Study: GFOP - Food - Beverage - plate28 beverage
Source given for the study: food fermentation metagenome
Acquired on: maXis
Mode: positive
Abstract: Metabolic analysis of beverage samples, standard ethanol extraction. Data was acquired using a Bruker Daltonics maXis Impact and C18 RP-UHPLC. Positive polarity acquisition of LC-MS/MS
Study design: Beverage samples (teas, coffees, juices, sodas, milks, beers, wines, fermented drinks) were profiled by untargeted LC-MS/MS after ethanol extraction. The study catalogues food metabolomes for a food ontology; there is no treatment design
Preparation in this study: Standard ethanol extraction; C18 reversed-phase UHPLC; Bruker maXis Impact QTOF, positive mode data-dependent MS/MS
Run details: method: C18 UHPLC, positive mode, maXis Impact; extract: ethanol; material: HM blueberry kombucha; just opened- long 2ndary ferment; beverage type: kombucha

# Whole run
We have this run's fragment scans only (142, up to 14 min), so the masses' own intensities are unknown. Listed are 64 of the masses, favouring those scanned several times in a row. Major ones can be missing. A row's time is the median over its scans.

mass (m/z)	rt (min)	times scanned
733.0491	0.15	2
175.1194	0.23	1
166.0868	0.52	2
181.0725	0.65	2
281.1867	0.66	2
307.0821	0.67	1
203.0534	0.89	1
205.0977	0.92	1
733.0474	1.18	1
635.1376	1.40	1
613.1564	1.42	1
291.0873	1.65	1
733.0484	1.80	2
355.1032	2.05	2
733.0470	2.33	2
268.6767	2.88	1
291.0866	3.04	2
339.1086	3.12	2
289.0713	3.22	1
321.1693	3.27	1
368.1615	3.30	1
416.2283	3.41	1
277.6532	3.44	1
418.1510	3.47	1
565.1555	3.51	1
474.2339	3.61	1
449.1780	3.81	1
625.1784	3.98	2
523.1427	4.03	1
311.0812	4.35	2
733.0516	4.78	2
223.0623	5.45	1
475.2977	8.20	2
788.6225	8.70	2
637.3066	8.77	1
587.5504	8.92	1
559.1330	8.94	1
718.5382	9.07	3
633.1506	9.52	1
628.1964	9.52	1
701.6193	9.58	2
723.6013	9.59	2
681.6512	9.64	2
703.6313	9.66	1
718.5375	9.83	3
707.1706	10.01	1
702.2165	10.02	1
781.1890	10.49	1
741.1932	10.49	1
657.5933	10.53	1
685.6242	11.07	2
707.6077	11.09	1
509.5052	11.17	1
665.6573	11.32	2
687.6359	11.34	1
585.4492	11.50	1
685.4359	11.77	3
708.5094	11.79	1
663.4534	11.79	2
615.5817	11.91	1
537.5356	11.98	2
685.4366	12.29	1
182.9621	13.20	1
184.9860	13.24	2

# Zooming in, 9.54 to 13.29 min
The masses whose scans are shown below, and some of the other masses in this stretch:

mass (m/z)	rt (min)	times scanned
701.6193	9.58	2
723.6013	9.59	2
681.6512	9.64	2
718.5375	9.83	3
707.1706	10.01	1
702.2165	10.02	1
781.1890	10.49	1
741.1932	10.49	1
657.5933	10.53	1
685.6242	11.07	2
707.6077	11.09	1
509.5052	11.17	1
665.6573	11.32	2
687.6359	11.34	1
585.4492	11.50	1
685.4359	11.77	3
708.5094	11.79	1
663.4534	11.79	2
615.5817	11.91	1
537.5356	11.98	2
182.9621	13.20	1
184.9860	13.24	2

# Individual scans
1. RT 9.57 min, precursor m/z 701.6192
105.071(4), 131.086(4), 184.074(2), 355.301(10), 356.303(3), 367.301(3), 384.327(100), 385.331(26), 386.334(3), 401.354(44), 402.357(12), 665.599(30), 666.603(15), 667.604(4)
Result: Ion formula probably C44H81N2O4+. Class: Fatty Acyls.
Ranked candidates for C44H80N2O4 [M+H]+:
- 28% CCCCCCC(O)CCCCCCCCCCC(=O)NCc1cccc(CNC(=O)CCCCCCCCCCC(O)CCCCCC)c1
- 17% CCCCCCC(O)CCCCCCCCCCC(=O)NCc1ccc(CNC(=O)CCCCCCCCCCC(O)CCCCCC)cc1
- 3% CCCCCCCC(O)CCCCCCCCCC(=O)NCc1cccc(CNC(=O)CCCCCCCCCC(O)CCCCCCC)c1
- 52% something else
Peak assignments:
- 105.071 = C8H9+
- 355.301 = C25H39O+
- 384.327 = C26H42NO+
- 401.354 = C26H45N2O+
- 665.599 = C44H77N2O2+ loss of 2 H2O

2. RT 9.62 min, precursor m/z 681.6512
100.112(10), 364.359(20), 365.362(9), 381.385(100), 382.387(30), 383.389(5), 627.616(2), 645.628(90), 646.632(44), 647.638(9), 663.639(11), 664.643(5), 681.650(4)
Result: Tentatively CCCCCCC(O)CCCCCCCCCCC(=O)NCCCCCCNC(=O)CCCCCCCCCCC(O)CCCCCC or a related isomer (C42H84N2O4, [M+H]+). Class: Fatty Acyls.
Peak assignments:
- 100.112 = C6H14N+
- 364.359 = C24H46NO+
- 381.385 = C24H49N2O+
- 645.628 = C42H81N2O2+ loss of 2 H2O
- 663.639 = C42H83N2O3+ loss of H2O
- 681.650 = C42H85N2O4+ (precursor)

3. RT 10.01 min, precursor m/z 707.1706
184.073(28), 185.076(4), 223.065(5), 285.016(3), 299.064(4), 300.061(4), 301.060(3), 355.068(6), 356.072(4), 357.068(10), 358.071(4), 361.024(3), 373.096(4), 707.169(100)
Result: Reads as siloxane background ion. A better scan would help confirm this.

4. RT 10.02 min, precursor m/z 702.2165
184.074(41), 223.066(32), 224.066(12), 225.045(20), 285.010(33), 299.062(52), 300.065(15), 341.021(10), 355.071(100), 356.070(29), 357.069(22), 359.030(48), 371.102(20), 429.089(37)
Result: Reads as siloxane background ion.

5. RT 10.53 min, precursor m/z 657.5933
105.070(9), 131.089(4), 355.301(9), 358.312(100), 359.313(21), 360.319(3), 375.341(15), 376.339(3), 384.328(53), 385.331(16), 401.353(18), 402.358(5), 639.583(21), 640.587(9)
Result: Ion formula probably C42H77N2O3+.
Peak assignments:
- 105.070 = C8H9+
- 355.301 = C25H39O+
- 358.312 = C24H40NO+
- 375.341 = C24H43N2O+
- 384.328 = C26H42NO+
- 401.353 = C26H45N2O+
- 639.583 = C42H75N2O2+ loss of H2O

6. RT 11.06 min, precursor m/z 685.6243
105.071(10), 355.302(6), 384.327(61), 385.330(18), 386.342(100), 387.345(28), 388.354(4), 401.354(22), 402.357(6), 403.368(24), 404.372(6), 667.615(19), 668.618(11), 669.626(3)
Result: Ion formula probably C44H81N2O3+.
Ranked candidates for C44H80N2O3 [M+H]+:
- 26% CCCCCCCCCCCCCCCCCC(=O)NCc1cccc(CNC(=O)CCCCCCCCCCC(O)CCCCCC)c1
- 74% something else
Peak assignments:
- 105.071 = C8H9+
- 355.302 = C25H39O+
- 384.327 = C26H42NO+
- 386.342 = C26H44NO+
- 401.354 = C26H45N2O+
- 403.368 = C26H47N2O+
- 667.615 = C44H79N2O2+ loss of H2O

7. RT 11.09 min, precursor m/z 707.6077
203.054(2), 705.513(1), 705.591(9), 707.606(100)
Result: Ion formula probably C44H84ClN2S+. A better scan would help confirm this.

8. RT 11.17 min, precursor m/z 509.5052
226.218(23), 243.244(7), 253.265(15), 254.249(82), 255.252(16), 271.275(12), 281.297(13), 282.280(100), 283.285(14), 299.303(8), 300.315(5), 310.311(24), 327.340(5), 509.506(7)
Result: Tentatively N-[2-(tetradecanoylamino)ethyl]hexadecanamide, CCCCCCCCCCCCCCCC(=O)NCCNC(=O)CCCCCCCCCCCCC or a related isomer (C32H64N2O2, [M+H]+). Class: Fatty Acyls.
Peak assignments:
- 226.218 = C14H28NO+
- 243.244 = C14H31N2O+
- 253.265 = C16H33N2+
- 254.249 = C16H32NO+
- 271.275 = C16H35N2O+
- 281.297 = C18H37N2+
- 282.280 = C18H36NO+
- 310.311 = C20H40NO+
- 327.340 = C20H43N2O+
- 509.506 = C32H65N2O2+ (precursor)

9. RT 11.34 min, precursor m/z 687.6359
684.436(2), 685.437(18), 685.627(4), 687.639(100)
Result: Composition C42H84N2NaO3+; not identified further. This ion alone may not settle the call.

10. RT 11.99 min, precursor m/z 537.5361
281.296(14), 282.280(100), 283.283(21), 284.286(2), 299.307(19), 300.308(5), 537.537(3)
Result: Tentatively N-[2-(hexadecanoylamino)ethyl]hexadecanamide, CCCCCCCCCCCCCCCC(=O)NCCNC(=O)CCCCCCCCCCCCCCC or a related isomer (C34H68N2O2, [M+H]+). Class: Fatty Acyls.
Peak assignments:
- 281.296 = C18H37N2+
- 282.280 = C18H36NO+
- 299.307 = C18H39N2O+
- 537.537 = C34H69N2O2+ (precursor)

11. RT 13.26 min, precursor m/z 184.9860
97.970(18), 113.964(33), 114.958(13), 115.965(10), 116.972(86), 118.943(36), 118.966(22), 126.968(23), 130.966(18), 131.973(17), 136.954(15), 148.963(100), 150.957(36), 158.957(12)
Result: Reads as inorganic or metal-containing ion.

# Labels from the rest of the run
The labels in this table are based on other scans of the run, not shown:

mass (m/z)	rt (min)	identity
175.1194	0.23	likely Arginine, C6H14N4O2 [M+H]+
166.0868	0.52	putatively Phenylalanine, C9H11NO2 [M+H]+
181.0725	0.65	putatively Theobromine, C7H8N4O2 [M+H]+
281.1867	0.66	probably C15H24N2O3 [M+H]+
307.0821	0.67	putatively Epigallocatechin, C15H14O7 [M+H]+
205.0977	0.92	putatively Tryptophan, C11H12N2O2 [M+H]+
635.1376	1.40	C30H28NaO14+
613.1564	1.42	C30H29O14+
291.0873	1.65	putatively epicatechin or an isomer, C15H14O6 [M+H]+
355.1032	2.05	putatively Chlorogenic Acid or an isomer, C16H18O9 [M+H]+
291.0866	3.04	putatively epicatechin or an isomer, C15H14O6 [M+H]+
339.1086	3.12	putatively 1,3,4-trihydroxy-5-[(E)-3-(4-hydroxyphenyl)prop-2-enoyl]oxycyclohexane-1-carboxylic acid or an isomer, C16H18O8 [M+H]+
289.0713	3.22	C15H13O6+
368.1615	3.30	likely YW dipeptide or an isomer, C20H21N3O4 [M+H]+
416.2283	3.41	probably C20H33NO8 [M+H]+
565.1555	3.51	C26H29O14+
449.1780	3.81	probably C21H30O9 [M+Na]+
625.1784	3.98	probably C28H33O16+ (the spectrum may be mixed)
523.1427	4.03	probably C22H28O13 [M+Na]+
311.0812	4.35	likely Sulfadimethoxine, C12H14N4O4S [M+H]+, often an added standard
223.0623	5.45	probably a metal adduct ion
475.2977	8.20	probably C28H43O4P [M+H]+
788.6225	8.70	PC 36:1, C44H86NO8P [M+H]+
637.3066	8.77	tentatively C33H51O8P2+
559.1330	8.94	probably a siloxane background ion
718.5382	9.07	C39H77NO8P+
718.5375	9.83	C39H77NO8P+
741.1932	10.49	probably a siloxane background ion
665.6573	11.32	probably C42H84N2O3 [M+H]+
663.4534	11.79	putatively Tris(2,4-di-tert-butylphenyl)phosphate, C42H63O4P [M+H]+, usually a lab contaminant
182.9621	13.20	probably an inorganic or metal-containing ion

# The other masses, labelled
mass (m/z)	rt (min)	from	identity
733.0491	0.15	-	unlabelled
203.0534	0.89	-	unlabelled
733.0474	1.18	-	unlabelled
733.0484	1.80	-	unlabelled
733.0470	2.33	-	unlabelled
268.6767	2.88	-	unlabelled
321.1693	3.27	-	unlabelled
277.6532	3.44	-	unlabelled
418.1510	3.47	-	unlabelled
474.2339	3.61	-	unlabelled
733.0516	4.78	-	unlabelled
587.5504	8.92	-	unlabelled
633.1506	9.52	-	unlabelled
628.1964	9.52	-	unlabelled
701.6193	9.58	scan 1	tentatively C44H81N2O4+
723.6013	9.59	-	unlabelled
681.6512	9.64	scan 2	tentatively CCCCCCC(O)CCCCCCCCCCC(=O)NCCCCCCNC(=O)CCCCCCCCCCC(O)CCCCCC or an isomer, C42H84N2O4 [M+H]+, usually a lab contaminant
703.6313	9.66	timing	probably [M+Na]+ of the molecule that gives 681.6512 (C42H84N2O4), usually a lab contaminant
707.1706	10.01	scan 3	probably a siloxane background ion
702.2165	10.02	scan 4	probably a siloxane background ion
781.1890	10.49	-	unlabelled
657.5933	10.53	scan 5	tentatively C42H77N2O3+
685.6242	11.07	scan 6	tentatively C44H81N2O3+
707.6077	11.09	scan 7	tentatively C44H84ClN2S+
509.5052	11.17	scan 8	tentatively N-[2-(tetradecanoylamino)ethyl]hexadecanamide or an isomer, C32H64N2O2 [M+H]+, usually a lab contaminant
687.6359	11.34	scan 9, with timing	probably [M+Na]+ of the molecule that gives 665.6573 (C42H84N2O3)
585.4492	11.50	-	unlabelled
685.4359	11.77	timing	probably [M+Na]+ of the molecule that gives 663.4534 (putatively Tris(2,4-di-tert-butylphenyl)phosphate), usually a lab contaminant
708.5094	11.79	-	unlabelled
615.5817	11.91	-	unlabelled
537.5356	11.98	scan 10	tentatively N-[2-(hexadecanoylamino)ethyl]hexadecanamide or an isomer, C34H68N2O2 [M+H]+, usually a lab contaminant
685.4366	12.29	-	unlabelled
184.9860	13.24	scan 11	probably an inorganic or metal-containing ion

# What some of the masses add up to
- At 9.64 min, 2 masses probably come from one molecule, tentatively CCCCCCC(O)CCCCCCCCCCC(=O)NCCCCCCNC(=O)CCCCCCCCCCC(O)CCCCCC or an isomer (C42H84N2O4), usually a lab contaminant: 681.6512 [M+H]+ and 703.6313 [M+Na]+.
- At 11.32 min, 2 masses probably come from one molecule, C42H84N2O3: 665.6573 [M+H]+ and 687.6359 [M+Na]+.
- At 11.79 min, 2 masses probably come from one molecule, putatively Tris(2,4-di-tert-butylphenyl)phosphate (C42H63O4P), usually a lab contaminant: 663.4534 [M+H]+ and 685.4359 [M+Na]+.